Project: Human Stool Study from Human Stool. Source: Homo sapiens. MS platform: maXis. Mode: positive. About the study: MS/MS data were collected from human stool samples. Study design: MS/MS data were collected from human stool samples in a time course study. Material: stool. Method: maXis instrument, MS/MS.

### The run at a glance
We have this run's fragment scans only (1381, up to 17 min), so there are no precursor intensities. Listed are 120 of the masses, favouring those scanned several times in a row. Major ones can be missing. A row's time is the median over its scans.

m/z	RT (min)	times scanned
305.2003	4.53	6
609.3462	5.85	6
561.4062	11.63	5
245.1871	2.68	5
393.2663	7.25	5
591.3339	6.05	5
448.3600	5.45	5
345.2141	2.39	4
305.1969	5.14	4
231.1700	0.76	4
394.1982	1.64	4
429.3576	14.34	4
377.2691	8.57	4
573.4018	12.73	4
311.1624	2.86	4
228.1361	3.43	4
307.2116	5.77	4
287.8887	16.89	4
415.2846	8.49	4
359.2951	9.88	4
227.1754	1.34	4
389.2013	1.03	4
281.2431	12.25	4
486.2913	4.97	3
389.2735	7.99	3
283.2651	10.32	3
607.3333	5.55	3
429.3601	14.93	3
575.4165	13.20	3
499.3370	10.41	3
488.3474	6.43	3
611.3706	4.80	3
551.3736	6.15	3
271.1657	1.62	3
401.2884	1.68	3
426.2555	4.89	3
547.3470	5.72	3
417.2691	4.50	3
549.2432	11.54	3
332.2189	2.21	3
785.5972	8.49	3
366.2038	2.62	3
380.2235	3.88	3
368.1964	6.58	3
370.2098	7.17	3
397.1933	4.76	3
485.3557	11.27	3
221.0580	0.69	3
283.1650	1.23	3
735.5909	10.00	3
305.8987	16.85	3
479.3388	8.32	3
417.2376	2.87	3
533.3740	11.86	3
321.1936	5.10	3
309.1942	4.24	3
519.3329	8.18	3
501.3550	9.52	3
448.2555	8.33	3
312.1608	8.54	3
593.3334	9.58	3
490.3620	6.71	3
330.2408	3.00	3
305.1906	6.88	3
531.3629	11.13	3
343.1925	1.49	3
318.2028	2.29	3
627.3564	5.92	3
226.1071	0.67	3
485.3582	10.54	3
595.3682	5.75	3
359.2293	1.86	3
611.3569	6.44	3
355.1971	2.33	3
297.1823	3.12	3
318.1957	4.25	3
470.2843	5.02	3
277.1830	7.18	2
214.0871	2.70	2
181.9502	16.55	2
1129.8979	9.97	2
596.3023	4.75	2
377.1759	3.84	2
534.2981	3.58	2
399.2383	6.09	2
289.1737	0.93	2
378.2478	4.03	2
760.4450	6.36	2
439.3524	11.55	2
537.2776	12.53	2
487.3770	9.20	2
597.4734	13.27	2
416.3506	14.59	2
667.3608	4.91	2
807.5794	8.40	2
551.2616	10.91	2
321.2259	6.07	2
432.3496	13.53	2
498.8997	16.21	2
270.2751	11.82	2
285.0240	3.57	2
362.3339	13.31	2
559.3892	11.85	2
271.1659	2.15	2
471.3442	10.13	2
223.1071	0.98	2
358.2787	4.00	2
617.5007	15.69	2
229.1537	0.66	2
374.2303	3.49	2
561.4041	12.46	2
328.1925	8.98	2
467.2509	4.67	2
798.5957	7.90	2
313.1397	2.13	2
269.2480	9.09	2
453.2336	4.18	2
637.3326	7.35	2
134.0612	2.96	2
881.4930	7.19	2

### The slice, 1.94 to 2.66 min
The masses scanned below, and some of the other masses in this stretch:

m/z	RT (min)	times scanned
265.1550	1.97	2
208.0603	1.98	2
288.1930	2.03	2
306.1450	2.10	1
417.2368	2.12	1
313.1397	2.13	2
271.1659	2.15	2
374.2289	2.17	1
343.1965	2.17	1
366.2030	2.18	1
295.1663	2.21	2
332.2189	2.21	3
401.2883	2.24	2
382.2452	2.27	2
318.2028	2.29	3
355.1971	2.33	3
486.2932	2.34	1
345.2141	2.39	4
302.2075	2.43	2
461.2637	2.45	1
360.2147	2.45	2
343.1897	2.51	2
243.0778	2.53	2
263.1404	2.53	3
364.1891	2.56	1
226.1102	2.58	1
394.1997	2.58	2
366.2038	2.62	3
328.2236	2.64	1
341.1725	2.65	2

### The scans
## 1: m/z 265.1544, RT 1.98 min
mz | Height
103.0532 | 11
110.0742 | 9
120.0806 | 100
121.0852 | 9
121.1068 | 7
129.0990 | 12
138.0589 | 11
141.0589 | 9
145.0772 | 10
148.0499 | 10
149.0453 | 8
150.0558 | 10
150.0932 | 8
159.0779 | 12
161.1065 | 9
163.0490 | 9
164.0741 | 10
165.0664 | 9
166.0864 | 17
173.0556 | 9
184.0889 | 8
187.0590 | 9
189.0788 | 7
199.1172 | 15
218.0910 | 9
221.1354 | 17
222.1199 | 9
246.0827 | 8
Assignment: Tentative composition C14H21N2O3+. This scan alone may not settle the call.
Chance of each structure for C14H20N2O3 [M+H]+: Phenylalanylvaline, CC(C)C(NC(=O)C(N)Cc1ccccc1)C(=O)O, p=10%; something else, p=90%
Peak formulas, by exact mass: 166.0864 C9H12NO2+ loss of C5H9NO; 165.0664 C8H9N2O2+ loss of C6H12O; 163.0490 C8H7N2O2+ loss of C6H14O; 161.1065 C10H13N2+ loss of C4H8O3; 159.0779 C6H11N2O3+ loss of C8H10; 150.0932 C9H12NO+ loss of C5H9NO2; 150.0558 C8H8NO2+ loss of C6H13NO; 145.0772 C9H9N2+ loss of C5H12O3; 120.0806 C8H10N+ loss of C6H11NO3; 103.0532 C8H7+ loss of C6H14N2O3

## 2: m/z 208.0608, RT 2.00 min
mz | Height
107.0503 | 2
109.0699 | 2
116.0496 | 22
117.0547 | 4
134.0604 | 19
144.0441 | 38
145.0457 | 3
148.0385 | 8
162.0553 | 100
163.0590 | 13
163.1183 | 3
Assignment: Ion C10H10NO4+, likely [M+H]+ of C10H9NO4; structure open.
Chance of each structure for C10H9NO4 [M+H]+: 2-(7-hydroxy-2-oxo-1,3-dihydroindol-3-yl)acetic acid, O=C(O)CC1C(=O)Nc2c(O)cccc21, p=14%; 2-(6-hydroxy-2-oxo-1,3-dihydroindol-3-yl)acetic acid, O=C(O)CC1C(=O)Nc2cc(O)ccc21, p=5%; 2-(5-hydroxy-2-oxo-1,3-dihydroindol-3-yl)acetic acid, O=C(O)CC1C(=O)Nc2ccc(O)cc21 (in silico), p=3%; something else, p=78%
Peak formulas, by exact mass: 162.0553 C9H8NO2+ loss of CH2O2; 148.0385 C8H6NO2+ loss of C2H4O2; 144.0441 C9H6NO+ loss of CH2O2 + H2O; 134.0604 C8H8NO+ loss of C2H2O3; 116.0496 C8H6N+ loss of C2H4O4

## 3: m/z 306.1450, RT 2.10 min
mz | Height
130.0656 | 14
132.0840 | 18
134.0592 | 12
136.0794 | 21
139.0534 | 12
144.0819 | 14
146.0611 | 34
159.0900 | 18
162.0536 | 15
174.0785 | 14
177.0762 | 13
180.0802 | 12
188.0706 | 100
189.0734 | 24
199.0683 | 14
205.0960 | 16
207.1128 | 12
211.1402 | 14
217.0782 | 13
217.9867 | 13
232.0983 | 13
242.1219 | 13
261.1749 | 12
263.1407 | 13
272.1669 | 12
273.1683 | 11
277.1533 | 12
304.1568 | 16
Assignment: Tentative composition C15H20N3O4+.
Chance of each structure for C15H19N3O4 [M+H]+: Thr-Trp, CC(O)C(N)C(=O)NC(Cc1c[nH]c2ccccc12)C(=O)O, p=14%; something else, p=86%
Peak formulas, by exact mass: 263.1407 C14H19N2O3+ loss of HNCO; 232.0983 C13H14NO3+ loss of C2H6N2O; 217.0782 C15H9N2+; 207.1128 C11H15N2O2+ loss of C4H5NO2; 205.0960 C11H13N2O2+ loss of C4H7NO2; 188.0706 C11H10NO2+ loss of C4H10N2O2; 180.0802 C13H10N+; 162.0536 C9H8NO2+ loss of C6H12N2O2; 146.0611 C9H8NO+ loss of C6H12N2O3; 144.0819 C10H10N+ loss of C5H10N2O4; 139.0534 C11H7+ loss of C4H13N3O4; 134.0592 C8H8NO+ loss of C7H12N2O3; 130.0656 C9H8N+ loss of C6H12N2O4

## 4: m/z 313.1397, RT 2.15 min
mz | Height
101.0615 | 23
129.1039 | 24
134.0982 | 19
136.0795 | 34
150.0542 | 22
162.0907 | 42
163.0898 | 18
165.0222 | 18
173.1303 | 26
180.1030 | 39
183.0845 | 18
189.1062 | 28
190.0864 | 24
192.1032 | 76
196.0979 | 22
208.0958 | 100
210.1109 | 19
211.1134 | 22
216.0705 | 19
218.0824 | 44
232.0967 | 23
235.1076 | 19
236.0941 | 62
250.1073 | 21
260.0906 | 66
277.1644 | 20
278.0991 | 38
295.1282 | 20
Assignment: Tentative composition C14H21N2O6+.
Peak formulas, by exact mass: 295.1282 C14H19N2O5+ loss of H2O; 260.0906 C14H14NO4+ loss of 2 H2O + NH3; 250.1073 C13H16NO4+ loss of CH5NO2; 236.0941 C12H14NO4+ loss of C2H7NO2; 235.1076 C12H15N2O3+ loss of C2H6O3; 232.0967 C13H14NO3+; 218.0824 C12H12NO3+; 208.0958 C11H14NO3+ loss of C3H7NO3; 196.0979 C10H14NO3+ loss of C4H7NO3; 192.1032 C11H14NO2+ loss of C3H7NO4; 190.0864 C11H12NO2+ loss of C3H9NO4; 180.1030 C10H14NO2+ loss of C4H7NO4; 173.1303 C8H17N2O2+ loss of C6H4O4; 162.0907 C10H12NO+ loss of C4H9NO5; 150.0542 C8H8NO2+ loss of C6H13NO4; 134.0982 C9H12N+ loss of C5H9NO6; 129.1039 C6H13N2O+ loss of C8H8O5; 101.0615 C5H9O2+

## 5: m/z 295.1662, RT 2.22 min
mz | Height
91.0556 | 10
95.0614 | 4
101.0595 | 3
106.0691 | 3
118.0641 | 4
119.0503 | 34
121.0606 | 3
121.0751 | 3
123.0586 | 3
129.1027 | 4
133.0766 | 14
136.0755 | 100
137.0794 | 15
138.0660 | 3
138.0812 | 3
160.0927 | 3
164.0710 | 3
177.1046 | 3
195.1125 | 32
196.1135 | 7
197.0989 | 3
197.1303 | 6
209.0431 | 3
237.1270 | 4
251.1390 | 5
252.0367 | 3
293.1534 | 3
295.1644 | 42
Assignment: Ion C15H23N2O4+, likely [M+H]+ of C15H22N2O4; structure open. Class: Carboxylic acids and derivatives.
Chance of each structure for C15H22N2O4 [M+H]+: H-Tyr-Ile-OH, CCC(C)C(NC(=O)C(N)Cc1ccc(O)cc1)C(=O)O, p=15%; H-Tyr-Leu-OH, CC(C)CC(NC(=O)C(N)Cc1ccc(O)cc1)C(=O)O, p=9%; something else, p=76%
Peak formulas, by exact mass: 295.1644 precursor; 251.1390 C13H19N2O3+ loss of C2H4O; 197.1303 C10H17N2O2+ loss of C5H6O2; 195.1125 C10H15N2O2+ loss of C5H8O2; 136.0755 C8H10NO+ loss of C7H13NO3; 133.0766 C8H9N2+ loss of C7H14O4; 129.1027 C6H13N2O+ loss of C9H10O3; 119.0503 C8H7O+ loss of C7H16N2O3; 91.0556 C7H7+

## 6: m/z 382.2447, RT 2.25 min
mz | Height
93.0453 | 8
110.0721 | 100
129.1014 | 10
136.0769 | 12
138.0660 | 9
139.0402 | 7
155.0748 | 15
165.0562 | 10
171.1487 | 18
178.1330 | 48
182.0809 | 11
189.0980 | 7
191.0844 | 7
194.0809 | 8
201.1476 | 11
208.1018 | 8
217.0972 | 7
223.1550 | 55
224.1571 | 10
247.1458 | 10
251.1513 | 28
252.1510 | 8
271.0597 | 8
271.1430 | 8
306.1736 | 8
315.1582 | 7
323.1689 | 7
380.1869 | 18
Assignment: Tentative composition C18H32N5O4+.
Chance of each structure for C18H31N5O4 [M+H]+: CC(C)CC(NC(=O)C(CC(C)C)NC(=O)C(N)Cc1cnc[nH]1)C(=O)O, p=14%; CCC(C)C(NC(=O)C(NC(=O)C(N)Cc1cnc[nH]1)C(C)CC)C(=O)O, p=14%; CC(C)CC(N)C(=O)NC(Cc1cnc[nH]1)C(=O)NC(CC(C)C)C(=O)O, p=13%; CCC(C)C(NC(=O)C(N)Cc1cnc[nH]1)C(=O)NC(CC(C)C)C(=O)O, p=11%; CCC(C)C(NC(=O)C(Cc1cnc[nH]1)NC(=O)C(N)CC(C)C)C(=O)O, p=8%; something else, p=40%
Peak formulas, by exact mass: 323.1689 C15H23N4O4+ loss of C3H9N; 252.1510 C16H18N3+; 251.1513 C12H19N4O2+ loss of C6H13NO2; 247.1458 C14H19N2O2+ loss of C4H13N3O2; 223.1550 C11H19N4O+ loss of C7H13NO3; 194.0809 C10H12NO3+ loss of C8H20N4O; 191.0844 C15H11+; 189.0980 C6H13N4O3+ loss of C12H19NO; 182.0809 C9H12NO3+; 178.1330 C10H16N3+; 171.1487 C9H19N2O+; 165.0562 C9H9O3+; 139.0402 C7H7O3+; 138.0660 C6H8N3O+; 136.0769 C8H10NO+; 110.0721 C5H8N3+; 93.0453 C5H5N2+

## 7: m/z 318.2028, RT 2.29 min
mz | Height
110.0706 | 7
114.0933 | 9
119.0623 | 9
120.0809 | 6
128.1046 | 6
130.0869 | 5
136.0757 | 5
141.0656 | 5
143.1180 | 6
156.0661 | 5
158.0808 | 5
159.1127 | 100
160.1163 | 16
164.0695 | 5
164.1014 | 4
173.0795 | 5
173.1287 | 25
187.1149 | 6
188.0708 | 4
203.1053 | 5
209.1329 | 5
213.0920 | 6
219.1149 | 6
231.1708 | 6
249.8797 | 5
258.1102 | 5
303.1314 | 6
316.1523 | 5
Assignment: Tentative composition C14H28N3O5+.
Peak formulas, by exact mass: 231.1708 C11H23N2O3+ loss of C3H5NO2; 219.1149 C12H15N2O2+; 173.1287 C8H17N2O2+ loss of C6H11NO3; 164.0695 C9H10NO2+; 159.1127 C7H15N2O2+ loss of C7H13NO3; 158.0808 C7H12NO3+ loss of C7H16N2O2; 156.0661 C7H10NO3+ loss of C7H18N2O2; 143.1180 C7H15N2O+ loss of C7H13NO4; 141.0656 C6H9N2O2+ loss of C8H19NO3; 136.0757 C8H10NO+; 130.0869 C6H12NO2+ loss of C8H16N2O3; 120.0809 C8H10N+; 119.0623 C7H7N2+; 114.0933 C6H12NO+; 110.0706 C5H8N3+

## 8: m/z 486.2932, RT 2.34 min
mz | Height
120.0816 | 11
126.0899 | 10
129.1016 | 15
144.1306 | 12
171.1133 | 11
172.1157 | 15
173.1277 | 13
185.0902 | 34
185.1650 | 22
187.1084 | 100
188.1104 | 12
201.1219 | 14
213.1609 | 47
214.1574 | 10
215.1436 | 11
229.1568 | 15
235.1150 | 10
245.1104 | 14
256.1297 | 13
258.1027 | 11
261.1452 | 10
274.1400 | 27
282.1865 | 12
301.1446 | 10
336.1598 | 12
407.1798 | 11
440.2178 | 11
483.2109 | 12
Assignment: Ion C22H40N5O7+, likely [M+H]+ of C22H39N5O7; structure open. This scan alone may not settle the call.
Chance of each structure for C22H39N5O7 [M+H]+: CC(C)CC(NC(=O)C(N)C(C)C)C(=O)NC(CO)C(=O)N1CCCC1C(=O)NC(C)C(=O)O, p=28%; CCC(C)C(NC(=O)C(N)C(C)C)C(=O)NC(CO)C(=O)N1CCCC1C(=O)NC(C)C(=O)O (in silico), p=4%; something else, p=68%
Peak formulas, by exact mass: 282.1865 C19H24NO+; 274.1400 C11H20N3O5+; 261.1452 C11H21N2O5+; 256.1297 C11H18N3O4+; 235.1150 C17H15O+; 215.1436 C15H19O+; 213.1609 C11H21N2O2+; 187.1084 C8H15N2O3+; 185.1650 C10H21N2O+; 171.1133 C8H15N2O2+; 129.1016 C6H13N2O+; 120.0816 C8H10N+

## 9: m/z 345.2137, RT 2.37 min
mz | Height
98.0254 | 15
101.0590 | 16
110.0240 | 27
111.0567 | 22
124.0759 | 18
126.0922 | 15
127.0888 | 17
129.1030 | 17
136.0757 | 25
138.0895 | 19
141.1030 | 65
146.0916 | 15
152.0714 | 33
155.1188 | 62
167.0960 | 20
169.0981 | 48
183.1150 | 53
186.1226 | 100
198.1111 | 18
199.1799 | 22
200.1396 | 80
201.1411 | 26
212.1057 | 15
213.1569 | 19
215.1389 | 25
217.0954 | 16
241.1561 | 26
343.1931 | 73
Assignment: Ion C15H29N4O5+, likely [M+H]+ of C15H28N4O5; structure open. This scan alone may not settle the call.
Chance of each structure for C15H28N4O5 [M+H]+: Asn-Val-Leu, CC(C)CC(NC(=O)C(NC(=O)C(N)CC(N)=O)C(C)C)C(=O)O, p=15%; Asn-Val-Ile, CCC(C)C(NC(=O)C(NC(=O)C(N)CC(N)=O)C(C)C)C(=O)O, p=4%; something else, p=81%
Peak formulas, by exact mass: 241.1561 C12H21N2O3+ loss of C3H8N2O2; 215.1389 C10H19N2O3+ loss of C5H10N2O2; 200.1396 C9H18N3O2+ loss of C6H11NO3; 199.1799 C11H23N2O+ loss of C4H6N2O4; 186.1226 C8H16N3O2+ loss of C7H13NO3; 183.1150 C9H15N2O2+ loss of C6H14N2O3; 169.0981 C8H13N2O2+ loss of C7H16N2O3; 155.1188 C8H15N2O+ loss of C7H14N2O4; 152.0714 C8H10NO2+ loss of C7H19N3O3; 146.0916 C5H12N3O2+ loss of C10H17NO3; 141.1030 C7H13N2O+; 136.0757 C8H10NO+; 129.1030 C6H13N2O+; 127.0888 C6H11N2O+; 126.0922 C7H12NO+; 124.0759 C7H10NO+; 111.0567 C5H7N2O+; 110.0240 C5H4NO2+; 101.0590 C5H9O2+; 98.0254 C4H4NO2+

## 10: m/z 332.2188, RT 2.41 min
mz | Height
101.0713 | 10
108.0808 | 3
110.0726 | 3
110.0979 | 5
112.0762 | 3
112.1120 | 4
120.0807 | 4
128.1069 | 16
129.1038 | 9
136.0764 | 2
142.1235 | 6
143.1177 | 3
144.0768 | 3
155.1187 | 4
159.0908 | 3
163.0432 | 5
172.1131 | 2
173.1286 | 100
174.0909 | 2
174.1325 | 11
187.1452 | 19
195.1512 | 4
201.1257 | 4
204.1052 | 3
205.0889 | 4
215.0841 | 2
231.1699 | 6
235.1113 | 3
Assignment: Ion C15H30N3O5+, likely [M+H]+ of C15H29N3O5; structure open. This scan alone may not settle the call.
Peak formulas, by exact mass: 231.1699 C11H23N2O3+ loss of C4H7NO2; 195.1512 C11H19N2O+ loss of C4H11NO4; 187.1452 C9H19N2O2+ loss of C6H11NO3; 173.1286 C8H17N2O2+ loss of C7H13NO3; 142.1235 C8H16NO+ loss of C7H14N2O4; 129.1038 C6H13N2O+; 128.1069 C7H14NO+; 110.0979 C7H12N+; 101.0713 C4H9N2O+

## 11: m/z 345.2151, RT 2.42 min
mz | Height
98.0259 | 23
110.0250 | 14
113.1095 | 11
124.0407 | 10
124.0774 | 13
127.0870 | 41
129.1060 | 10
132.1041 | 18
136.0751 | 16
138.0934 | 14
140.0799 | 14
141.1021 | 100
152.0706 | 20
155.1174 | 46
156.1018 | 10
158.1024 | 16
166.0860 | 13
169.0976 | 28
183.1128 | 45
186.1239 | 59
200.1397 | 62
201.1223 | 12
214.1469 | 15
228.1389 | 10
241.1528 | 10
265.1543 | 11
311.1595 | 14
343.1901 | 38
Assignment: Ion C15H29N4O5+, likely [M+H]+ of C15H28N4O5; structure open.
Peak formulas, by exact mass: 201.1223 C9H17N2O3+ loss of C6H12N2O2; 200.1397 C9H18N3O2+ loss of C6H11NO3; 186.1239 C8H16N3O2+ loss of C7H13NO3; 183.1128 C9H15N2O2+ loss of C6H14N2O3; 169.0976 C8H13N2O2+ loss of C7H16N2O3; 166.0860 C9H12NO2+ loss of C6H17N3O3; 156.1018 C8H14NO2+ loss of C7H15N3O3; 155.1174 C8H15N2O+ loss of C7H14N2O4; 152.0706 C8H10NO2+ loss of C7H19N3O3; 141.1021 C7H13N2O+; 138.0934 C8H12NO+; 136.0751 C8H10NO+; 132.1041 C6H14NO2+; 127.0870 C6H11N2O+; 124.0774 C7H10NO+; 124.0407 C6H6NO2+; 113.1095 C6H13N2+; 110.0250 C5H4NO2+

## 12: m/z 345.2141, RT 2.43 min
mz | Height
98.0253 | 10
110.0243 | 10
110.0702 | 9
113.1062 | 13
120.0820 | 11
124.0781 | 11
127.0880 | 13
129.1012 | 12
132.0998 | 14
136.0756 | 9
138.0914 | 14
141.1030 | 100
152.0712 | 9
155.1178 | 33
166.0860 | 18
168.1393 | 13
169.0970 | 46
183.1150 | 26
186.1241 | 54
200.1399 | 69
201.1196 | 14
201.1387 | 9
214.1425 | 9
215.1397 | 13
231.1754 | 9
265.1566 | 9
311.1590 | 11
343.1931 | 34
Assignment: Ion C15H29N4O5+, likely [M+H]+ of C15H28N4O5; structure open.
Peak formulas, by exact mass: 265.1566 C14H21N2O3+; 215.1397 C10H19N2O3+ loss of C5H10N2O2; 201.1387 C13H17N2+; 200.1399 C9H18N3O2+ loss of C6H11NO3; 186.1241 C8H16N3O2+ loss of C7H13NO3; 183.1150 C9H15N2O2+ loss of C6H14N2O3; 169.0970 C8H13N2O2+ loss of C7H16N2O3; 168.1393 C10H18NO+ loss of C5H11N3O4; 166.0860 C9H12NO2+ loss of C6H17N3O3; 155.1178 C8H15N2O+ loss of C7H14N2O4; 152.0712 C8H10NO2+ loss of C7H19N3O3; 141.1030 C7H13N2O+; 138.0914 C8H12NO+; 136.0756 C8H10NO+; 129.1012 C6H13N2O+; 127.0880 C6H11N2O+; 120.0820 C8H10N+; 113.1062 C6H13N2+; 110.0702 C5H8N3+; 110.0243 C5H4NO2+; 98.0253 C4H4NO2+

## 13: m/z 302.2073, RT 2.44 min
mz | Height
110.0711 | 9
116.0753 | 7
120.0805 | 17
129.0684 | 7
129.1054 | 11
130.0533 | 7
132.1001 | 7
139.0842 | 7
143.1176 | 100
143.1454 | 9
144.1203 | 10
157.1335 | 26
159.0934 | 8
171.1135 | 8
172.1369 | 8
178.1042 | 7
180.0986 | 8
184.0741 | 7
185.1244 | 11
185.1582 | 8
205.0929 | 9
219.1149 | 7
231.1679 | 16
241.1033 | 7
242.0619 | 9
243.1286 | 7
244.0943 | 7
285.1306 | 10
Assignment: Tentative composition C14H28N3O4+.
Chance of each structure for C14H27N3O4 [M+H]+: Val-Ala-Ile, CCC(C)C(NC(=O)C(C)NC(=O)C(N)C(C)C)C(=O)O, p=15%; Gly-Ile-Ile, CCC(C)C(NC(=O)C(NC(=O)CN)C(C)CC)C(=O)O, p=9%; Gly-Leu-Ile, CCC(C)C(NC(=O)C(CC(C)C)NC(=O)CN)C(=O)O, p=9%; Ala-Val-Leu, CC(C)CC(NC(=O)C(NC(=O)C(C)N)C(C)C)C(=O)O, p=6%; Gly-Ile-Leu, CCC(C)C(NC(=O)CN)C(=O)NC(CC(C)C)C(=O)O, p=5%; something else, p=56%
Peak formulas, by exact mass: 180.0986 C5H14N3O4+ loss of C9H14; 171.1135 C8H15N2O2+ loss of C6H13NO2; 159.0934 C10H11N2+; 157.1335 C8H17N2O+ loss of C6H11NO3; 143.1176 C7H15N2O+ loss of C7H13NO3; 129.0684 C10H9+; 120.0805 C8H10N+; 110.0711 C5H8N3+ loss of C9H20O4

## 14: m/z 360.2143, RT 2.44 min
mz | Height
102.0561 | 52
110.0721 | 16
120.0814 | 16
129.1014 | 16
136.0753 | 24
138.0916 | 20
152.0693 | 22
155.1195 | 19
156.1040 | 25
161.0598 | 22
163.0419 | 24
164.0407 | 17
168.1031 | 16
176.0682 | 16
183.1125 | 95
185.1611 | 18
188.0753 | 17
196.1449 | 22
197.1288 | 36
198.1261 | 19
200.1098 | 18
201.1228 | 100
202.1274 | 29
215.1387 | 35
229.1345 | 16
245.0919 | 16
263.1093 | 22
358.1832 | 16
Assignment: Ion C16H30N3O6+, likely [M+H]+ of C16H29N3O6; structure open. This scan alone may not settle the call.
Peak formulas, by exact mass: 229.1345 C14H17N2O+; 215.1387 C10H19N2O3+ loss of C6H11NO3; 201.1228 C9H17N2O3+ loss of C7H13NO3; 200.1098 C13H14NO+; 197.1288 C10H17N2O2+ loss of C6H13NO4; 196.1449 C10H18N3O+ loss of C6H12O5; 183.1125 C9H15N2O2+ loss of C7H15NO4; 176.0682 C5H10N3O4+ loss of C11H20O2; 168.1031 C9H14NO2+ loss of C7H16N2O4; 161.0598 C10H9O2+; 156.1040 C8H14NO2+; 155.1195 C8H15N2O+; 152.0693 C8H10NO2+; 138.0916 C8H12NO+; 136.0753 C8H10NO+; 129.1014 C6H13N2O+; 120.0814 C8H10N+; 110.0721 C5H8N3+; 102.0561 C4H8NO2+

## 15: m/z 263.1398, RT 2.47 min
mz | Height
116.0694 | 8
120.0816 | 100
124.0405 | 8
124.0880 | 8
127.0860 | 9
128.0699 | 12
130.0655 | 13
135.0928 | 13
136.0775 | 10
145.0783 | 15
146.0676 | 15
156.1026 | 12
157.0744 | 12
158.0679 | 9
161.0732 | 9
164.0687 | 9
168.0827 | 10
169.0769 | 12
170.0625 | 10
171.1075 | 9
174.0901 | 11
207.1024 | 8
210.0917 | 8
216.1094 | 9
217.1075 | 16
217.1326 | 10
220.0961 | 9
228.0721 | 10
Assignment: Tentative composition C14H19N2O3+.
Peak formulas, by exact mass: 220.0961 C12H14NO3+ loss of C2H5N; 217.1326 C13H17N2O+ loss of CH2O2; 210.0917 C14H12NO+ loss of 2 H2O + NH3; 207.1024 C12H15O3+ loss of C2H4N2; 174.0901 C11H12NO+ loss of C3H7NO2; 169.0769 C11H9N2+; 168.0827 C12H10N+; 161.0732 C9H9N2O+ loss of C5H10O2; 156.1026 C8H14NO2+ loss of C6H5NO; 145.0783 C9H9N2+ loss of C5H10O3; 136.0775 C8H10NO+ loss of C6H9NO2; 135.0928 C8H11N2+ loss of C6H8O3; 130.0655 C9H8N+ loss of C5H11NO3; 128.0699 C6H10NO2+ loss of C8H9NO; 127.0860 C6H11N2O+ loss of C8H8O2; 124.0405 C6H6NO2+ loss of C8H13NO; 120.0816 C8H10N+ loss of C6H9NO3; 116.0694 C5H10NO2+ loss of C9H9NO

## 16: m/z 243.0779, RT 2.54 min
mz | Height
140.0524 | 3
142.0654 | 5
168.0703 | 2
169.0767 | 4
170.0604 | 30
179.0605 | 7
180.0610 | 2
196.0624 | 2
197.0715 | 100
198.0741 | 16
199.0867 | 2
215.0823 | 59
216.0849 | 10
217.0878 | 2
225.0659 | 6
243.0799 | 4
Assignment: Ion C13H11N2O3+, likely [M+H]+ of C13H10N2O3; structure open.
Chance of each structure for C13H10N2O3 [M+H]+: Cc1nc(C(=O)O)cc2c1[nH]c1ccc(O)cc12 (in silico), p=8%; 5-(6-hydroxy-1H-indol-3-yl)-1H-pyrrole-2-carboxylic acid, O=C(O)c1ccc(-c2c[nH]c3cc(O)ccc23)[nH]1, p=4%; Cc1nc(C(=O)O)cc2c1[nH]c1cc(O)ccc12 (in silico), p=3%; 5-(4-hydroxy-1H-indol-3-yl)-1H-pyrrole-2-carboxylic acid, O=C(O)c1ccc(-c2c[nH]c3cccc(O)c23)[nH]1, p=3%; something else, p=82%
Peak formulas, by exact mass: 243.0799 precursor; 225.0659 C13H9N2O2+ loss of H2O; 215.0823 C12H11N2O2+ loss of CO; 197.0715 C12H9N2O+ loss of CH2O2; 179.0605 C12H7N2+ loss of CH2O2 + H2O; 170.0604 C11H8NO+ loss of C2H3NO2; 169.0767 C11H9N2+ loss of C2H2O3; 142.0654 C10H8N+ loss of C3H3NO3

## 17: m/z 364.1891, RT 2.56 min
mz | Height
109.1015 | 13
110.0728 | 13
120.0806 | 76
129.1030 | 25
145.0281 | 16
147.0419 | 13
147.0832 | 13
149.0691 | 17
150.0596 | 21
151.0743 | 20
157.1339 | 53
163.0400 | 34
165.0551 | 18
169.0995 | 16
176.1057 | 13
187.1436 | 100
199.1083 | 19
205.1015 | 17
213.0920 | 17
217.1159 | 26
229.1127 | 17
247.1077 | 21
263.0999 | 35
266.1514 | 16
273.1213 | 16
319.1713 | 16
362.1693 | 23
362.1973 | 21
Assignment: Ion C18H26N3O5+, likely [M+H]+ of C18H25N3O5; structure open. This scan alone may not settle the call.
Chance of each structure for C18H25N3O5 [M+H]+: Phe-Pro-Thr, CC(O)C(NC(=O)C1CCCN1C(=O)C(N)Cc1ccccc1)C(=O)O, p=39%; something else, p=61%
Peak formulas, by exact mass: 273.1213 C15H17N2O3+ loss of C3H9NO2; 266.1514 C13H20N3O3+ loss of C5H6O2; 247.1077 C13H15N2O3+ loss of C5H11NO2; 213.0920 C14H13O2+ loss of C4H13N3O3; 205.1015 C16H13+; 199.1083 C9H15N2O3+ loss of C9H11NO2; 187.1436 C9H19N2O2+ loss of C9H7NO3; 176.1057 C11H14NO+ loss of C7H12N2O4; 169.0995 C8H13N2O2+ loss of C10H13NO3; 165.0551 C9H9O3+ loss of C9H17N3O2; 163.0400 C9H7O3+; 157.1339 C8H17N2O+; 147.0419 C4H7N2O4+; 145.0281 C9H5O2+; 129.1030 C6H13N2O+; 120.0806 C8H10N+; 109.1015 C8H13+

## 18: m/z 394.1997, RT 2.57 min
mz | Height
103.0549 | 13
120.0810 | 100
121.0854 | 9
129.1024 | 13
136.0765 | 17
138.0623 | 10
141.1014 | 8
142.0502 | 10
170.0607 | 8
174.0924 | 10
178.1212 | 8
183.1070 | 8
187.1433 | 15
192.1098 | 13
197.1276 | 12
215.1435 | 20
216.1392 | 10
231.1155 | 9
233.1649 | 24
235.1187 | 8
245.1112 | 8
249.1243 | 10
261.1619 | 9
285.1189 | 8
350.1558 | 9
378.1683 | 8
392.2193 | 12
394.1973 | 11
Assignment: Tentative composition C19H28N3O6+. This scan alone may not settle the call.
Peak formulas, by exact mass: 394.1973 precursor; 378.1683 C18H24N3O6+ loss of CH4; 261.1619 C15H21N2O2+ loss of C4H7NO4; 249.1243 C13H17N2O3+ loss of C6H11NO3; 245.1112 C10H17N2O5+ loss of C9H11NO; 235.1187 C10H19O6+ loss of C9H9N3; 233.1649 C14H21N2O+ loss of C5H7NO5; 216.1392 C14H18NO+ loss of C5H10N2O5; 215.1435 C15H19O+ loss of C4H9N3O5; 197.1276 C10H17N2O2+ loss of C9H11NO4; 187.1433 C9H19N2O2+; 174.0924 C11H12NO+; 170.0607 C11H8NO+; 142.0502 C6H8NO3+; 141.1014 C7H13N2O+; 136.0765 C8H10NO+; 129.1024 C6H13N2O+; 120.0810 C8H10N+; 103.0549 C8H7+

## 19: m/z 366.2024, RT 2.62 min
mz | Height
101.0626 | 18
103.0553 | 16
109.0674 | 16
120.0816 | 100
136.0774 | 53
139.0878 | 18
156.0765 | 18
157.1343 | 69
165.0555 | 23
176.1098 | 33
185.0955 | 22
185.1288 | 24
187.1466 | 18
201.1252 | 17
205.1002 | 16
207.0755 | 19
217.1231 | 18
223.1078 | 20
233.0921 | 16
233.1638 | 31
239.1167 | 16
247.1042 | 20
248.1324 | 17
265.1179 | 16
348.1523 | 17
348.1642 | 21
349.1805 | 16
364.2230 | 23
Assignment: Tentative composition C18H28N3O5+.
Chance of each structure for C18H27N3O5 [M+H]+: Leu-Ala-Tyr, CC(C)CC(N)C(=O)NC(C)C(=O)NC(Cc1ccc(O)cc1)C(=O)O, p=5%; Tyr-Ala-Ile, CCC(C)C(NC(=O)C(C)NC(=O)C(N)Cc1ccc(O)cc1)C(=O)O, p=4%; Ile-Ala-Tyr, CCC(C)C(N)C(=O)NC(C)C(=O)NC(Cc1ccc(O)cc1)C(=O)O, p=3%; something else, p=88%
Peak formulas, by exact mass: 349.1805 C18H25N2O5+ loss of NH3; 265.1179 C13H17N2O4+ loss of C5H11NO; 239.1167 C15H15N2O+; 233.1638 C14H21N2O+ loss of C4H7NO4; 233.0921 C12H13N2O3+ loss of C6H15NO2; 223.1078 C11H15N2O3+ loss of C7H13NO2; 217.1231 C14H17O2+ loss of C4H11N3O3; 207.0755 C10H11N2O3+ loss of C8H17NO2; 205.1002 C16H13+; 201.1252 C9H17N2O3+ loss of C9H11NO2; 185.1288 C9H17N2O2+ loss of C9H11NO3; 185.0955 C13H13O+ loss of C5H15N3O4; 165.0555 C9H9O3+; 157.1343 C8H17N2O+; 156.0765 C6H10N3O2+; 139.0878 C7H11N2O+; 136.0774 C8H10NO+; 120.0816 C8H10N+; 103.0553 C8H7+

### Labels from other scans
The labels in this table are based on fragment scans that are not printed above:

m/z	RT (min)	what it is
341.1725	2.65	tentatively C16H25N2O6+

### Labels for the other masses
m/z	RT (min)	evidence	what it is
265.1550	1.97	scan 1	tentatively C14H21N2O3+
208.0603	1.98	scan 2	probably C10H9NO4 [M+H]+
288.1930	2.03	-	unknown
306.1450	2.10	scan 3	tentatively C15H20N3O4+
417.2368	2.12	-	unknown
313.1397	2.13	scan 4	tentatively C14H21N2O6+
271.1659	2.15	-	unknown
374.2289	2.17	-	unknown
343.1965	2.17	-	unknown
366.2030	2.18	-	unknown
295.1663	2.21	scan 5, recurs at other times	probably C15H22N2O4 [M+H]+ (perhaps background, or a peak's tail)
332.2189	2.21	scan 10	probably C15H29N3O5 [M+H]+
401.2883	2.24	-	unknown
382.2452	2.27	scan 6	tentatively C18H32N5O4+
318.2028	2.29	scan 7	tentatively C14H28N3O5+
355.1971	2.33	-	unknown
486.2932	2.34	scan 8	probably C22H39N5O7 [M+H]+
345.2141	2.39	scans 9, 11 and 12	probably C15H28N4O5 [M+H]+
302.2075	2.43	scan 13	tentatively C14H28N3O4+
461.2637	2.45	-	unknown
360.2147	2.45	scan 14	probably C16H29N3O6 [M+H]+
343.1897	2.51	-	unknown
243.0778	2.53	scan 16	probably C13H10N2O3 [M+H]+
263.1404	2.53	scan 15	tentatively C14H19N2O3+
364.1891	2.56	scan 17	probably C18H25N3O5 [M+H]+
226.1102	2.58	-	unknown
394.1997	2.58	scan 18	tentatively C19H28N3O6+
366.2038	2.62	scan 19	tentatively C18H28N3O5+
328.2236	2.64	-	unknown